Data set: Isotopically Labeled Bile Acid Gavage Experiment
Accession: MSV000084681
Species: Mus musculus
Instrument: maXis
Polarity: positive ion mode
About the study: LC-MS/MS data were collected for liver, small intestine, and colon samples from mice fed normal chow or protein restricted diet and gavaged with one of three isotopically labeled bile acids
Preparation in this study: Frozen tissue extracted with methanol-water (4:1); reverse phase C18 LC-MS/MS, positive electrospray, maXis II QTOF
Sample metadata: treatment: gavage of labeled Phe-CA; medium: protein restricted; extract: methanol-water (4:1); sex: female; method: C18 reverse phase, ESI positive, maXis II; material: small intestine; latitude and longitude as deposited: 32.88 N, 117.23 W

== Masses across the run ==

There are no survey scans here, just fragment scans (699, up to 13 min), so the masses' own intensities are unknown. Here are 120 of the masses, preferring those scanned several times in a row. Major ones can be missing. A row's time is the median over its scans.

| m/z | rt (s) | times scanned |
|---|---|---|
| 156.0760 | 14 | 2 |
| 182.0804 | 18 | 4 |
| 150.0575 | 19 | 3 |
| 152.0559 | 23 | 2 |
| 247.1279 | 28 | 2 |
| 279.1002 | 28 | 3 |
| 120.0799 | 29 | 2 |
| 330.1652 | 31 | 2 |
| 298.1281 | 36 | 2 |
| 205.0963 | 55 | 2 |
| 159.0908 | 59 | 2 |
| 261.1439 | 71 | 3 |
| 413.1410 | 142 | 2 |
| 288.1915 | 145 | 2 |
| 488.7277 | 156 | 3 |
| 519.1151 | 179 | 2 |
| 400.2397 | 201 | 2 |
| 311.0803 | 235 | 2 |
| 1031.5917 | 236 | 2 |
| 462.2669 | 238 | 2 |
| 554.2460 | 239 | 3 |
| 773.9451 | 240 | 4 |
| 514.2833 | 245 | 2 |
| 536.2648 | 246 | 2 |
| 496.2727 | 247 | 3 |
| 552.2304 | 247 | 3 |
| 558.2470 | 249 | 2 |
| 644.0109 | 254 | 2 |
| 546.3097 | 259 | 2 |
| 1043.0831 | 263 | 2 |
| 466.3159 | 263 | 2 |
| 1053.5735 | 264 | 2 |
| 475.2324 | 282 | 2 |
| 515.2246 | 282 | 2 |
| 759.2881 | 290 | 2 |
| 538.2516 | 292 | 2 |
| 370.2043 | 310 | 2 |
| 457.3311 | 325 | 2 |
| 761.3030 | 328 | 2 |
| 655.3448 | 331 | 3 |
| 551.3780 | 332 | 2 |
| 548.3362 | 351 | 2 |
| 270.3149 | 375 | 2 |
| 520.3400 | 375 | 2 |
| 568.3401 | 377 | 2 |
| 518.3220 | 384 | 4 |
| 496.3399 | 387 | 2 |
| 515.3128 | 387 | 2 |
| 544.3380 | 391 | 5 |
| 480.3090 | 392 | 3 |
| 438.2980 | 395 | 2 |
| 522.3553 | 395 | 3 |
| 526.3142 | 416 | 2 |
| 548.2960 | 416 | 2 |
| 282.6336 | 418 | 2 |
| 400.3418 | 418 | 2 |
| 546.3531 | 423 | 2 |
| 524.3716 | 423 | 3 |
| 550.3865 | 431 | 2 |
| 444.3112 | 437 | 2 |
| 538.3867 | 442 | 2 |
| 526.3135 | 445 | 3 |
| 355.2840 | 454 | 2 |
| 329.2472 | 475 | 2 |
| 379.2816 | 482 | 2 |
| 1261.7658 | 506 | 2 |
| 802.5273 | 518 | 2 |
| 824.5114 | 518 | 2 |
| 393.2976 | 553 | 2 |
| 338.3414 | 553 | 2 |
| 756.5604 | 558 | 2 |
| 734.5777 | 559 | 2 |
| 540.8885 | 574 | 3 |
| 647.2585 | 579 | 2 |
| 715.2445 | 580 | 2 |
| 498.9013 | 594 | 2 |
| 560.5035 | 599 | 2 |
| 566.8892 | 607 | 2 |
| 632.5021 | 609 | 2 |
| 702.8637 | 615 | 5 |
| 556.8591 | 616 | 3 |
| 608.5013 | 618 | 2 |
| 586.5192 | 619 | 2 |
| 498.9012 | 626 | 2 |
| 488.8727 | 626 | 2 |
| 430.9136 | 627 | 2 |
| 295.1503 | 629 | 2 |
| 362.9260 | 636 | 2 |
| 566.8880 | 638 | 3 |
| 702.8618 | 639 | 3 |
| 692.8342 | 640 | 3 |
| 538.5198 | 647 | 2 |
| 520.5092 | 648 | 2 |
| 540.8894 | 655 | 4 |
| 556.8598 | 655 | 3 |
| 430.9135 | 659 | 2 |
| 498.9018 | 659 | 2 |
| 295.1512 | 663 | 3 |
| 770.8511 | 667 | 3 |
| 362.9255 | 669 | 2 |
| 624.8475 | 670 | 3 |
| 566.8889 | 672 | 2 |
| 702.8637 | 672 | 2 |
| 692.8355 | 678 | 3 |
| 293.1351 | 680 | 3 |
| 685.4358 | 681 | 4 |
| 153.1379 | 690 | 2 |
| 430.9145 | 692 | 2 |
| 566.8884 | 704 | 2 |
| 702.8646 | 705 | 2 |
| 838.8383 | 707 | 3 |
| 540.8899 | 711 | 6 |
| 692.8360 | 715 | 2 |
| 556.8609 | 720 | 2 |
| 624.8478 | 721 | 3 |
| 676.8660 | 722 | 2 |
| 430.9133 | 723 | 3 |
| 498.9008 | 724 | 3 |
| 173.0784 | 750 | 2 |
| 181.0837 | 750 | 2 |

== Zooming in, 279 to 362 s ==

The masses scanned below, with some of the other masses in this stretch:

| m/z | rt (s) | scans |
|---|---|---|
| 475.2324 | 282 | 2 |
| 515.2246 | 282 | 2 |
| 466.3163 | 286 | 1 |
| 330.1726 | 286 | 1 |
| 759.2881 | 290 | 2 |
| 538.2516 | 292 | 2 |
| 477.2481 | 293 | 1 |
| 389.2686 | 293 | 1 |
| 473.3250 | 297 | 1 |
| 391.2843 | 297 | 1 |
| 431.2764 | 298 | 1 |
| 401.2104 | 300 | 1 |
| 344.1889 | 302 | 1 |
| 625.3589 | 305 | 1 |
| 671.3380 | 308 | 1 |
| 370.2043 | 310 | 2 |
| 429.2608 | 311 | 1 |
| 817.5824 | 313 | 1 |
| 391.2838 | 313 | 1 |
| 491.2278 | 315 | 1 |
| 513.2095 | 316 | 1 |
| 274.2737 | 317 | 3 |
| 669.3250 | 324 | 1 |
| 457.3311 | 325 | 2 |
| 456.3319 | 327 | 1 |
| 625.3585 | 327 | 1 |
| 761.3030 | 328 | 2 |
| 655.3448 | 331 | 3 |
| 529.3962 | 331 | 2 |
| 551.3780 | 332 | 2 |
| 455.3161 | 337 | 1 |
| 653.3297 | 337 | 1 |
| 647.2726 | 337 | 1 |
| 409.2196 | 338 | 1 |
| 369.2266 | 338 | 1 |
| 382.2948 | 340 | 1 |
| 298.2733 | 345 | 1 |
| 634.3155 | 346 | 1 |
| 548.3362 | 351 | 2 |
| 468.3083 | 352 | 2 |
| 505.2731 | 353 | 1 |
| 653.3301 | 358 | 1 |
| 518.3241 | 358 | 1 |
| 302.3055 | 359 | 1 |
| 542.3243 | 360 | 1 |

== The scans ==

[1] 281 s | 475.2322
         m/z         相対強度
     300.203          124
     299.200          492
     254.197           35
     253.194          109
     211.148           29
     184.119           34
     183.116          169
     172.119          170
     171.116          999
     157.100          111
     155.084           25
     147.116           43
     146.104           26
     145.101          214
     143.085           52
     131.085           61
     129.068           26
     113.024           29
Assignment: Ion C26H35O8+, likely [M+H]+ of C26H34O8; structure open.
Peak formulas, by exact mass:
m/z 299.200 C20H27O2+
m/z 253.194 C19H25+
m/z 183.116 C14H15+
m/z 171.116 C13H15+
m/z 157.100 C12H13+
m/z 147.116 C11H15+
m/z 145.101 C11H13+
m/z 143.085 C11H11+
m/z 131.085 C10H11+

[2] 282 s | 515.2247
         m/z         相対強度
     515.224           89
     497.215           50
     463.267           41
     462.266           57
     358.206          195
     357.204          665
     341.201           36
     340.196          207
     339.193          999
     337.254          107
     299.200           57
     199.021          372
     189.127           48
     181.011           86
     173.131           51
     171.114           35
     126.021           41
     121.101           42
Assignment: Ion C26H36NaO9+, likely [M+Na]+ of C26H36O9; structure open.
Chance of each structure for C26H36O9 [M+Na]+:
1-O-all-trans-4-hydroxyretinoyl-beta-glucuronic acid, CC(C=CC1=C(C)CC(O)CC1(C)C)=CC=CC(C)=CC(=O)OC1OC(C(=O)O)C(O)C(O)C1O (0.19)
none of these (0.81)
Peak formulas, by exact mass:
m/z 515.224 C26H36NaO9+ (precursor)
m/z 357.204 C22H29O4+
m/z 339.193 C22H27O3+
m/z 299.200 C20H27O2+
m/z 199.021 C6H8NaO6+
m/z 189.127 C13H17O+
m/z 181.011 C8H5O5+
m/z 173.131 C13H17+
m/z 121.101 C9H13+

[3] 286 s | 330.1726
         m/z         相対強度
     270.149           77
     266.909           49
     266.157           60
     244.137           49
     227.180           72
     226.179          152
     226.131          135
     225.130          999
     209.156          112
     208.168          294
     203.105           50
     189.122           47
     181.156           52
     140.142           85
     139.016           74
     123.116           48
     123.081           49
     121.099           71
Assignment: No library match. Ranked ion formulas (unconfirmed): C16H28NO4S+, score 0.24. Low-mass fragments fit 140.142 C9H18N+.

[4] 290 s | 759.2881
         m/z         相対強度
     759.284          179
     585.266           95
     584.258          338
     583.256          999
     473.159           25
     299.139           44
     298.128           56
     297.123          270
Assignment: Ion C39H43N4O12+, likely [M+H]+ of C39H42N4O12; structure open. Likely class: Tetrapyrroles and derivatives.
Peak formulas, by exact mass:
m/z 759.284 C39H43N4O12+ (precursor)
m/z 297.123 C20H15N3+•

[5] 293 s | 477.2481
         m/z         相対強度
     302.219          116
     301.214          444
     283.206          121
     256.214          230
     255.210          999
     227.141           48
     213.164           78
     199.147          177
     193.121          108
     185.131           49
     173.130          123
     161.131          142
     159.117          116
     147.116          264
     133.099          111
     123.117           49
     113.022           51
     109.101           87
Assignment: The ion is C26H37O8+.
Peak formulas, by exact mass:
m/z 301.214 C20H29O2+
m/z 255.210 C19H27+
m/z 227.141 C16H19O+
m/z 199.147 C15H19+
m/z 193.121 C12H17O2+
m/z 185.131 C14H17+
m/z 161.131 C12H17+
m/z 159.117 C12H15+
m/z 147.116 C11H15+
m/z 133.099 C10H13+
m/z 113.022 C5H5O3+
m/z 109.101 C8H13+

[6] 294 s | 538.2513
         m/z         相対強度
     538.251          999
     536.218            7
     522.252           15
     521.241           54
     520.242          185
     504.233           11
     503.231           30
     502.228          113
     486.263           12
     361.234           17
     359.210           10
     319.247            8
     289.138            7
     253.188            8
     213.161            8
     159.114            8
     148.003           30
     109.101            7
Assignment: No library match. Ranked ion formulas (unconfirmed): C25H42NNaO8P+, score 0.09. Neutral losses: 2 H2O to 502.228.

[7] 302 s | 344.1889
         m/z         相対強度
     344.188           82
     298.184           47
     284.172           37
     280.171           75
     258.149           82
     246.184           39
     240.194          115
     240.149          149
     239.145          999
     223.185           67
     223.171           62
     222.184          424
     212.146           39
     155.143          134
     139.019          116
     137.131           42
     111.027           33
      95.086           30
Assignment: Ion formula probably C17H30NO4S+.
Peak formulas, by exact mass:
m/z 344.188 C17H30NO4S+ (precursor)
m/z 280.171 C16H26NOS+
m/z 240.194 C14H26NO2+
m/z 239.145 C14H23OS+
m/z 222.184 C14H24NO+
m/z 155.143 C10H19O+
m/z 139.019 C7H7OS+

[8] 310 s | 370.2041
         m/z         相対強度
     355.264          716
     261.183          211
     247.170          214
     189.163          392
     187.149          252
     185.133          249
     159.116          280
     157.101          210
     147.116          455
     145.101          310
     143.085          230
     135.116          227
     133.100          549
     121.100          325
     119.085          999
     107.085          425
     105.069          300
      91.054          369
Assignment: The ion is C19H32NO4S+. A better scan would help confirm this.
Peak formulas, by exact mass:
m/z 261.183 C17H25O2+
m/z 247.170 C13H27O2S+
m/z 189.163 C14H21+
m/z 159.116 C12H15+
m/z 157.101 C12H13+
m/z 147.116 C11H15+
m/z 145.101 C11H13+
m/z 143.085 C11H11+
m/z 135.116 C10H15+
m/z 133.100 C10H13+
m/z 121.100 C9H13+
m/z 119.085 C9H11+
m/z 107.085 C8H11+
m/z 105.069 C8H9+
m/z 91.054 C7H7+

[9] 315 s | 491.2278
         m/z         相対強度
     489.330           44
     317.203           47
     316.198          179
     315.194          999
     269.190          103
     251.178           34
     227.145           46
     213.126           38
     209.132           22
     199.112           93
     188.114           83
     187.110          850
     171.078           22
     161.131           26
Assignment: Ion C26H35O9+, likely [M+H]+ of C26H34O9; structure open.
Chance of each structure for C26H34O9 [M+H]+:
CC(C)c1ccc2c(c1)C(=O)CC1C(C)(C(=O)OC3OC(C(=O)O)C(O)C(O)C3O)CCCC21C (in silico) (0.19)
none of these (0.81)
Peak formulas, by exact mass:
m/z 315.194 C20H27O3+
m/z 187.110 C13H15O+

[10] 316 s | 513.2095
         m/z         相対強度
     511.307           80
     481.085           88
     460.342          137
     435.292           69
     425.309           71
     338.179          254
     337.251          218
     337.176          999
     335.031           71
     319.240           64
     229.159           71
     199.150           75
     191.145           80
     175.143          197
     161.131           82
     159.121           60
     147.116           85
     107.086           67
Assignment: Appears at about the same time as scan 9, and the two masses fit one molecule, C26H34O9, as [M+H]+ there and [M+Na]+ here. The ion is then C26H34NaO9+.
Peak formulas, by exact mass:
m/z 337.176 C20H26NaO3+
m/z 161.131 C12H17+
m/z 147.116 C11H15+

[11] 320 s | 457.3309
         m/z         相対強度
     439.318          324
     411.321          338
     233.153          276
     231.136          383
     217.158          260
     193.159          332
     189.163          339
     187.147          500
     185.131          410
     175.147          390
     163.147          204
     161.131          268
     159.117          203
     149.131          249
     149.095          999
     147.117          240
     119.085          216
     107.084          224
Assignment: Ion C29H45O4+, likely [M+H]+ of C29H44O4; structure open.
Chance of each structure for C29H44O4 [M+H]+:
30-Norhederagenin, C=C1CCC2(C(=O)O)CCC3(C)C(=CCC4C5(C)CCC(O)C(C)(CO)C5CCC43C)C2C1 (0.09)
CC(C)=CCCC1=C2C(CC3(C)C2CC(O)C2C4(C)CCC(O)C(C)C4CCC23C)OC1=O (0.04)
none of these (0.87)
Peak formulas, by exact mass:
m/z 439.318 C29H43O3+
m/z 411.321 C28H43O2+
m/z 233.153 C15H21O2+
m/z 231.136 C15H19O2+
m/z 217.158 C15H21O+
m/z 189.163 C14H21+
m/z 187.147 C14H19+
m/z 185.131 C14H17+
m/z 175.147 C13H19+
m/z 163.147 C12H19+
m/z 161.131 C12H17+
m/z 149.131 C11H17+
m/z 149.095 C10H13O+
m/z 147.117 C11H15+
m/z 119.085 C9H11+
m/z 107.084 C8H11+

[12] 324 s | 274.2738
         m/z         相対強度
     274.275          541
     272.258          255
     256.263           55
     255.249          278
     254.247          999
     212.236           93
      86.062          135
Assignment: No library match. Ranked ion formulas (unconfirmed): C16H36NO2+, score 0.82. The first would be C16H35NO2 as [M+H]+. Under C16H36NO2+: fragment formulas: 256.263 C16H34NO+, 212.236 C14H30N+.

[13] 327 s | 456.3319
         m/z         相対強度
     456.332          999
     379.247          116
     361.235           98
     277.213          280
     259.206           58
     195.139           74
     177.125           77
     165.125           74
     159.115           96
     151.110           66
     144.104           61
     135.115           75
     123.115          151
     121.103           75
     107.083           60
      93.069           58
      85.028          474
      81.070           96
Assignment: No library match. Ranked ion formulas (unconfirmed): C25H46NO6+, score 0.62. Under C25H46NO6+: fragment formulas: 379.247 C22H35O5+, 361.235 C22H33O4+, 277.213 C18H29O2+, 159.115 C12H15+, 151.110 C10H15O+, 135.115 C10H15+, 123.115 C9H15+, 93.069 C7H9+, 85.028 C4H5O2+, 81.070 C6H9+.

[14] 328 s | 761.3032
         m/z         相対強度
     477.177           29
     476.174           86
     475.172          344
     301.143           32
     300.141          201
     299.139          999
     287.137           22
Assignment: Tentatively Bilirubin glucuronide, C=CC1=C(C)C(=Cc2[nH]c(Cc3[nH]c(C=C4NC(=O)C(C)=C4C=C)c(C)c3CCC(=O)O)c(CCC(=O)OC3OC(C(=O)O)C(O)C(O)C3O)c2C)NC1=O or a related isomer (C39H44N4O12, [M+H]+). Likely class: Tetrapyrroles and derivatives.
Chance of each structure for C39H44N4O12 [M+H]+:
Bilirubin glucuronide, C=CC1=C(C)C(=Cc2[nH]c(Cc3[nH]c(C=C4NC(=O)C(C)=C4C=C)c(C)c3CCC(=O)O)c(CCC(=O)OC3OC(C(=O)O)C(O)C(O)C3O)c2C)NC1=O (0.23)
mono(glucosyluronic acid)bilirubin, C=CC1=C(C)C(=Cc2[nH]c(Cc3[nH]c(C=C4NC(=O)C(C)=C4C=C)c(C)c3CCC(=O)OC3OC(C(=O)O)C(O)C(O)C3O)c(CCC(=O)O)c2C)NC1=O (0.21)
C=CC1=C(C)C(=Cc2[nH]c(Cc3[nH]c(C=C4NC(=O)C(C)=C4C=C)c(C)c3CCC(=O)O)c(CCC(=O)OC3C(O)C(O)OC(C(=O)O)C3O)c2C)NC1=O (0.03)
C=CC1=C(C)C(=Cc2[nH]c(Cc3[nH]c(C=C4NC(=O)C(C)=C4C=C)c(C)c3CCC(=O)O)c(CCC(=O)OC3C(O)OC(C(=O)O)C(O)C3O)c2C)NC1=O (0.03)
none of these (0.50)
Peak formulas, by exact mass:
m/z 299.139 C20H17N3+•

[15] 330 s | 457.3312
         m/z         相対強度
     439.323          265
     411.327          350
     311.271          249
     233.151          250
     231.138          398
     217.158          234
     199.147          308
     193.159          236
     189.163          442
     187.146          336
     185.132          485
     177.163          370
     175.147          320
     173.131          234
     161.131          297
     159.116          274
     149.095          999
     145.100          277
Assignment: Ion C29H45O4+, likely [M+H]+ of C29H44O4; structure open.
Chance of each structure for C29H44O4 [M+H]+:
30-Norhederagenin, C=C1CCC2(C(=O)O)CCC3(C)C(=CCC4C5(C)CCC(O)C(C)(CO)C5CCC43C)C2C1 (0.09)
CC(C)=CCCC1=C2C(CC3(C)C2CC(O)C2C4(C)CCC(O)C(C)C4CCC23C)OC1=O (0.04)
none of these (0.87)
Peak formulas, by exact mass:
m/z 311.271 C23H35+
m/z 233.151 C15H21O2+
m/z 217.158 C15H21O+
m/z 199.147 C15H19+
m/z 189.163 C14H21+
m/z 177.163 C13H21+
m/z 175.147 C13H19+
m/z 173.131 C13H17+
m/z 161.131 C12H17+
m/z 159.116 C12H15+
m/z 149.095 C10H13O+
m/z 145.100 C11H13+

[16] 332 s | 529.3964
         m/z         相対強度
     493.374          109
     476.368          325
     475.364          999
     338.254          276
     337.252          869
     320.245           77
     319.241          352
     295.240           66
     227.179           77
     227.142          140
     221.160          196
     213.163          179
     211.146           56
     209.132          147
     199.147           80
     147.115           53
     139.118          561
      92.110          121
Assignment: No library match. No confident formula. Neutral losses: 2 H2O to 493.374. Low-mass fragments fit 147.115 C11H15+.

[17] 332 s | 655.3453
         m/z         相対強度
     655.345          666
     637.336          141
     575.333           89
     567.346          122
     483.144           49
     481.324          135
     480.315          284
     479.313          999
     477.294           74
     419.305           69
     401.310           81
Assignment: Ion C35H52NaO10+, likely [M+Na]+ of C35H52O10; structure open. A better scan would help confirm this.
Peak formulas, by exact mass:
m/z 655.345 C35H52NaO10+ (precursor)
m/z 575.333 C34H48NaO6+
m/z 481.324 C29H46NaO4+
m/z 479.313 C31H43O4+
m/z 477.294 C29H42NaO4+

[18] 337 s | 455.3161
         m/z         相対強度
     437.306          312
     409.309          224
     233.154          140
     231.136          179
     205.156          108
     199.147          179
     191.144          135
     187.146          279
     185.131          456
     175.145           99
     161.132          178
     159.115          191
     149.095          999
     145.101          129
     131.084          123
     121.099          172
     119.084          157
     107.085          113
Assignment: The ion is C29H43O4+.
Peak formulas, by exact mass:
m/z 409.309 C28H41O2+
m/z 231.136 C15H19O2+
m/z 205.156 C14H21O+
m/z 199.147 C15H19+
m/z 187.146 C14H19+
m/z 185.131 C14H17+
m/z 161.132 C12H17+
m/z 159.115 C12H15+
m/z 149.095 C10H13O+
m/z 145.101 C11H13+
m/z 131.084 C10H11+
m/z 107.085 C8H11+

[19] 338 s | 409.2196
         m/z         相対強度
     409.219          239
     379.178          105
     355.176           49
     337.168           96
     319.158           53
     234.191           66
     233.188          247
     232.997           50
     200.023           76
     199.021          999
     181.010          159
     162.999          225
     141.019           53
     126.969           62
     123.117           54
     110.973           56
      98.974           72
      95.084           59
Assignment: Ion formula probably C20H34NaO7+.
Peak formulas, by exact mass:
m/z 409.219 C20H34NaO7+ (precursor)
m/z 233.188 C16H25O+
m/z 199.021 C6H8NaO6+
m/z 181.010 C6H6NaO5+
m/z 162.999 C6H4NaO4+
m/z 123.117 C9H15+
m/z 95.084 C7H11+

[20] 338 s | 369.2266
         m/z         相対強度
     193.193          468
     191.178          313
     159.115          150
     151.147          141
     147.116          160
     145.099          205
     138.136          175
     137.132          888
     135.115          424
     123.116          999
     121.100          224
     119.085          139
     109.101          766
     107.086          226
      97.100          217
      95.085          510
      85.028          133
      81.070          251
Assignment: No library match. Ranked ion formulas (unconfirmed): C20H33O6+, score 0.85. Under C20H33O6+: fragments: 191.178 C14H23+, 151.147 C11H19+, 147.116 C11H15+, 137.132 C10H17+, 123.116 C9H15+, 121.100 C9H13+, 119.085 C9H11+, 109.101 C8H13+, 107.086 C8H11+, 95.085 C7H11+, 85.028 C4H5O2+, 81.070 C6H9+. Neutral losses: C6H8O6 to 193.193.

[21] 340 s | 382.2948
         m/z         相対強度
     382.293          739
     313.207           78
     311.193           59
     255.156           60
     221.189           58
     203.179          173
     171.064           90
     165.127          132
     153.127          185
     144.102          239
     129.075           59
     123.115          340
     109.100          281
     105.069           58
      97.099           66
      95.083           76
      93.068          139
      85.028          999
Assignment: The ion is C22H40NO4+.
Peak formulas, by exact mass:
m/z 382.293 C22H40NO4+ (precursor)
m/z 221.189 C15H25O+
m/z 203.179 C15H23+
m/z 171.064 C8H11O4+
m/z 165.127 C11H17O+
m/z 153.127 C10H17O+
m/z 144.102 C7H14NO2+
m/z 123.115 C9H15+
m/z 109.100 C8H13+
m/z 105.069 C8H9+
m/z 93.068 C7H9+
m/z 85.028 C4H5O2+

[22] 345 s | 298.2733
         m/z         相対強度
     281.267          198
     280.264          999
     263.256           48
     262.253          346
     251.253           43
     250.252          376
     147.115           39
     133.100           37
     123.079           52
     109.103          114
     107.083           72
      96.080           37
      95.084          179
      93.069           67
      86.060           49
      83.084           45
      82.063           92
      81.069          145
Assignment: The ion is C18H36NO2+.

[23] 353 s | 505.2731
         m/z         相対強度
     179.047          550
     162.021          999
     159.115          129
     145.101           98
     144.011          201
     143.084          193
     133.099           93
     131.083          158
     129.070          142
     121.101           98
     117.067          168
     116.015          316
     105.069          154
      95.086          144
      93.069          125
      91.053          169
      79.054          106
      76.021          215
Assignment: Ion formula probably C27H41N2O5S+.
Peak formulas, by exact mass:
m/z 179.047 C5H11N2O3S+
m/z 162.021 C5H8NO3S+
m/z 145.101 C11H13+
m/z 144.011 C5H6NO2S+
m/z 129.070 C10H9+
m/z 121.101 C9H13+
m/z 116.015 C4H6NOS+
m/z 105.069 C8H9+
m/z 93.069 C7H9+
m/z 91.053 C7H7+
m/z 79.054 C6H7+
m/z 76.021 C2H6NS+

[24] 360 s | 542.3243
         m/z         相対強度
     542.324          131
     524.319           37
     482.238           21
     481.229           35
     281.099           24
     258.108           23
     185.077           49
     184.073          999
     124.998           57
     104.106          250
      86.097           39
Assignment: Level 3: LPC 20:5 | C28H48NO7P | [M+H]+.
Peak formulas, by exact mass:
m/z 542.324 C28H49NO7P+ (precursor)
m/z 184.073 C5H15NO4P+
m/z 104.106 C5H14NO+

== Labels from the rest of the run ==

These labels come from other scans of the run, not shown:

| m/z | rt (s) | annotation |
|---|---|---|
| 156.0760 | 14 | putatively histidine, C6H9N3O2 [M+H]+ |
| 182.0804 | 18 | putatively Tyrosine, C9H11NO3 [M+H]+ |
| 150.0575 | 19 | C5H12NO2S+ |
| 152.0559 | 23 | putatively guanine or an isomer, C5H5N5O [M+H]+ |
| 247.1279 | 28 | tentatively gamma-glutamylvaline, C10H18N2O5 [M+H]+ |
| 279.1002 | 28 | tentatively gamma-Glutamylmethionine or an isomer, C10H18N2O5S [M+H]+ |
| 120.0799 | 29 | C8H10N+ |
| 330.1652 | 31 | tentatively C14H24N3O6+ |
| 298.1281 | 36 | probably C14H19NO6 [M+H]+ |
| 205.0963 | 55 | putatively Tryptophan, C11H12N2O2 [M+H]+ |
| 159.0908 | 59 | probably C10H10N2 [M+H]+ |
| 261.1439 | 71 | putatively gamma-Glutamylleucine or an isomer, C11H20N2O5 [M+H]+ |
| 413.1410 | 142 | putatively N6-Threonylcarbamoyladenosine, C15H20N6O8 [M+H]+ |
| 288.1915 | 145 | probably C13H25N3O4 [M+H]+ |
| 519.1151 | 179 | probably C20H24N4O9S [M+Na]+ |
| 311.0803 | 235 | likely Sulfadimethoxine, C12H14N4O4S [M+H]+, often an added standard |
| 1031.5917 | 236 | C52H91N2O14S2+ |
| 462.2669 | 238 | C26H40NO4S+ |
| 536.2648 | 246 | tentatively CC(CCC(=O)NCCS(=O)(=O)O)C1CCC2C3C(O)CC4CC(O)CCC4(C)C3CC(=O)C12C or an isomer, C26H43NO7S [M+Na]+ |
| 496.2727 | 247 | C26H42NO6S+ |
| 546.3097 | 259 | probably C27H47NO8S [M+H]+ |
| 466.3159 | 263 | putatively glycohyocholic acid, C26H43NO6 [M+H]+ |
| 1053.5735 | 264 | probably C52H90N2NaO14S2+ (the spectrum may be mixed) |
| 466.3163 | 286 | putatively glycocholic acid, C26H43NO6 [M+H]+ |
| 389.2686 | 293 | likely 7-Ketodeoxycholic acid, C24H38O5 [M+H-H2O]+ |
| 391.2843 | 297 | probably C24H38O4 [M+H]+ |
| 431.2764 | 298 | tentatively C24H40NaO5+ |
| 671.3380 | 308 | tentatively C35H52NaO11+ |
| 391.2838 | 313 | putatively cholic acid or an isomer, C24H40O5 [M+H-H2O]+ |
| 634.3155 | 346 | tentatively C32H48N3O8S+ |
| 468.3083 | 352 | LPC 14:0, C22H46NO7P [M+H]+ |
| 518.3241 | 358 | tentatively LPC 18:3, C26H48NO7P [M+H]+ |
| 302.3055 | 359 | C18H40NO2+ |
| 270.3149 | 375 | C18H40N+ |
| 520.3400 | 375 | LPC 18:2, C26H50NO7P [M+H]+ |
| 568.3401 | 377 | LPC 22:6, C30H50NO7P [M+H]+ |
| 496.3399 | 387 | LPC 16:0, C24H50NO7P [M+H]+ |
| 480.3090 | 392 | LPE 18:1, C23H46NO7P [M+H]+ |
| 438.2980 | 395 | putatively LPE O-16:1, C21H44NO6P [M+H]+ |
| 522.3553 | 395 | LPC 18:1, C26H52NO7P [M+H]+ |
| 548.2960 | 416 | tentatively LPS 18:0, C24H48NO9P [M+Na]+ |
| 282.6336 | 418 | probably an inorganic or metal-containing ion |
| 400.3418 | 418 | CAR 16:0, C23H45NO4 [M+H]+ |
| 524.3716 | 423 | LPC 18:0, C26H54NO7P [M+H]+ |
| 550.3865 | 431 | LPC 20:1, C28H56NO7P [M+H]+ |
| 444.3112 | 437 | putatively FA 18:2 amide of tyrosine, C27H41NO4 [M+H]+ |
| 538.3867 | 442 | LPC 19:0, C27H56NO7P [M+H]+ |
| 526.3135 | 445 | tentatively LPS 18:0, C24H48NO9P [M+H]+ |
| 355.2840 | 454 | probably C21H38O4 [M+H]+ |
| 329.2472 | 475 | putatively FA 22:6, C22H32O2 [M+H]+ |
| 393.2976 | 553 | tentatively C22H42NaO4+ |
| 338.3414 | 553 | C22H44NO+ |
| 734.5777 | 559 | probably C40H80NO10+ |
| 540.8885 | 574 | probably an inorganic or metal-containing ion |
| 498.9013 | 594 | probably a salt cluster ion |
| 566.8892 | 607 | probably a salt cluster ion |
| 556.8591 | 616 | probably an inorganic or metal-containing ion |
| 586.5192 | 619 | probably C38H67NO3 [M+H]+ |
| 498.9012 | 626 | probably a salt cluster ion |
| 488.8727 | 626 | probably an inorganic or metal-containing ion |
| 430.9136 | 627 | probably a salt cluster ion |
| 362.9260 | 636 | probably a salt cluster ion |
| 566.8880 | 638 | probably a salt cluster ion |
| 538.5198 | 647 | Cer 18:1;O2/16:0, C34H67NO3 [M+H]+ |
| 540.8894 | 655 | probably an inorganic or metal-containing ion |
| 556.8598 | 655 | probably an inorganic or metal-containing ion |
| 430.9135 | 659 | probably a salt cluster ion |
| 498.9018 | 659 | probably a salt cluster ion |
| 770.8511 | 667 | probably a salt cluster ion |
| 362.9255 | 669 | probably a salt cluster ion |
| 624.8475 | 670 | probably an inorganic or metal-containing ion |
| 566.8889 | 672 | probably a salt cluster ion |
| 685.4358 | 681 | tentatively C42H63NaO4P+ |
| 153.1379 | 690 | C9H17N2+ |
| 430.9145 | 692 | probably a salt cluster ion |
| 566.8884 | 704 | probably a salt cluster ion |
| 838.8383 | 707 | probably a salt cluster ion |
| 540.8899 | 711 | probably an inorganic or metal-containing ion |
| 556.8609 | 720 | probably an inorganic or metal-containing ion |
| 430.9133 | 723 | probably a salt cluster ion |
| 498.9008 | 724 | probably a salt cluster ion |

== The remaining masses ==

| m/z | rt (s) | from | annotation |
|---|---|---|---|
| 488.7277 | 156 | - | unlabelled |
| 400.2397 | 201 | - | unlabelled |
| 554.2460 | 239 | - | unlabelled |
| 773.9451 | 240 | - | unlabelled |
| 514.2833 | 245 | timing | probably [M+H]+ of the molecule that gives 536.2648 (C26H43NO7S) |
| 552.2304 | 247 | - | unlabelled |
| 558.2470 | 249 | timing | probably [M+2Na-H]+ of the molecule that gives 536.2648 (C26H43NO7S) |
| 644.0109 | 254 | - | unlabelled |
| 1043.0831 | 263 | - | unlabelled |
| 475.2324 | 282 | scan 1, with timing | probably [M+H-H2O]+ of the molecule that gives 515.2246 (C26H36O9) |
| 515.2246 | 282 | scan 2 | probably C26H36O9 [M+Na]+ |
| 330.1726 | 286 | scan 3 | unlabelled |
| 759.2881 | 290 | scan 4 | probably C39H42N4O12 [M+H]+ |
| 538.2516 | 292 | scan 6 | unlabelled |
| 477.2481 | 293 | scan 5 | C26H37O8+ |
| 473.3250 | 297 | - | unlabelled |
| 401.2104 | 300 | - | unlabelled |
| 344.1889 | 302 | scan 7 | tentatively C17H30NO4S+ |
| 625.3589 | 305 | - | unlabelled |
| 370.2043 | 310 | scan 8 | probably C19H32NO4S+ |
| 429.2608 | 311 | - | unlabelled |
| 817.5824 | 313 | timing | probably [2M+H]+ of the molecule that gives 391.2838 (putatively cholic acid or an isomer) |
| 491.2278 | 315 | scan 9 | probably C26H34O9 [M+H]+ |
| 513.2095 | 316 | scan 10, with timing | probably [M+Na]+ of the molecule that gives 491.2278 (C26H34O9) |
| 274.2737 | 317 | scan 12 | unlabelled |
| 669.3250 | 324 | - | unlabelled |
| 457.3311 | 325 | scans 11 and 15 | probably C29H44O4 [M+H]+ |
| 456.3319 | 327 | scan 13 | unlabelled |
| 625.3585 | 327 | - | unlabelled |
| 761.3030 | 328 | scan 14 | tentatively Bilirubin glucuronide or an isomer, C39H44N4O12 [M+H]+ |
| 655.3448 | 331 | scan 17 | probably C35H52O10 [M+Na]+ |
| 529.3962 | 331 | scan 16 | unlabelled |
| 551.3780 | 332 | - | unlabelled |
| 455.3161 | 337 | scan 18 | C29H43O4+ |
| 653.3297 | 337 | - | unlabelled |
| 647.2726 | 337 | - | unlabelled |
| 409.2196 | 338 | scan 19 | tentatively C20H34NaO7+ |
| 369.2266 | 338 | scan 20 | unlabelled |
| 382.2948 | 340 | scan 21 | C22H40NO4+ |
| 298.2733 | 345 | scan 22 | probably C18H36NO2+ |
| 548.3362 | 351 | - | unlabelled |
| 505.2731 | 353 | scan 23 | tentatively C27H41N2O5S+ |
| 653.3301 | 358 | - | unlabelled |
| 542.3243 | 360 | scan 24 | LPC 20:5, C28H48NO7P [M+H]+ |
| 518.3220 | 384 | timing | probably [M+Na]+ of the molecule that gives 496.3399 (LPC 16:0) |
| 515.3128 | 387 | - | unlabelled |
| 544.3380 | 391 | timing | probably [M+Na]+ of the molecule that gives 522.3553 (LPC 18:1) |
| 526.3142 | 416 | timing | probably [M+H]+ of the molecule that gives 548.2960 (tentatively LPS 18:0) |
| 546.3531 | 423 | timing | probably [M+Na]+ of the molecule that gives 524.3716 (LPC 18:0) |
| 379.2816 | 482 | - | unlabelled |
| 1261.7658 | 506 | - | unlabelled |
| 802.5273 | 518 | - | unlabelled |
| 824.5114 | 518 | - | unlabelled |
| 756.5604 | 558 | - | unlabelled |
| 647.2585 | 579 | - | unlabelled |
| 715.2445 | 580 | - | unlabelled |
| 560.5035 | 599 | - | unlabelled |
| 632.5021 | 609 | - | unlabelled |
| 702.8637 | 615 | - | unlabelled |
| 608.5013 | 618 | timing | probably [M+Na]+ of the molecule that gives 586.5192 (C38H67NO3) |
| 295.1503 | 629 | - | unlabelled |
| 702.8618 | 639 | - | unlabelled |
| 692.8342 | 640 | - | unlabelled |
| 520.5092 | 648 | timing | probably [M+H-H2O]+ of the molecule that gives 538.5198 (Cer 18:1;O2/16:0) |
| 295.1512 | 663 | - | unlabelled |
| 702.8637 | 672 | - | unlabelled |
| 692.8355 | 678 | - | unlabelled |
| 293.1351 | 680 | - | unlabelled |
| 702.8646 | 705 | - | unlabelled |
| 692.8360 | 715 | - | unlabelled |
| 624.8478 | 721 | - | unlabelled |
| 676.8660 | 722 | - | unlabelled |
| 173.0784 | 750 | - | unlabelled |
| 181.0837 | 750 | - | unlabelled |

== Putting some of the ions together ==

- At 246 s, 3 masses probably come from one molecule, tentatively CC(CCC(=O)NCCS(=O)(=O)O)C1CCC2C3C(O)CC4CC(O)CCC4(C)C3CC(=O)C12C or an isomer (C26H43NO7S): 536.2648 [M+Na]+, 514.2833 [M+H]+ and 558.2470 [M+2Na-H]+.
- At 282 s, 2 masses probably come from one molecule, C26H36O9: 515.2246 [M+Na]+ and 475.2324 [M+H-H2O]+.
- At 313 s, 2 masses probably come from one molecule, putatively cholic acid or an isomer (C24H40O5): 391.2838 [M+H-H2O]+ and 817.5824 [2M+H]+.
- At 315 s, 2 masses probably come from one molecule, C26H34O9: 491.2278 [M+H]+ and 513.2095 [M+Na]+.
- At 387 s, 2 masses probably come from one molecule, LPC 16:0 (C24H50NO7P): 496.3399 [M+H]+ and 518.3220 [M+Na]+.
- At 395 s, 2 masses probably come from one molecule, LPC 18:1 (C26H52NO7P): 522.3553 [M+H]+ and 544.3380 [M+Na]+.
- At 416 s, 2 masses probably come from one molecule, tentatively LPS 18:0 (C24H48NO9P): 548.2960 [M+Na]+ and 526.3142 [M+H]+.
- At 423 s, 2 masses probably come from one molecule, LPC 18:0 (C26H54NO7P): 524.3716 [M+H]+ and 546.3531 [M+Na]+.
- At 619 s, 2 masses probably come from one molecule, C38H67NO3: 586.5192 [M+H]+ and 608.5013 [M+Na]+.
- At 647 s, 2 masses probably come from one molecule, Cer 18:1;O2/16:0 (C34H67NO3): 538.5198 [M+H]+ and 520.5092 [M+H-H2O]+.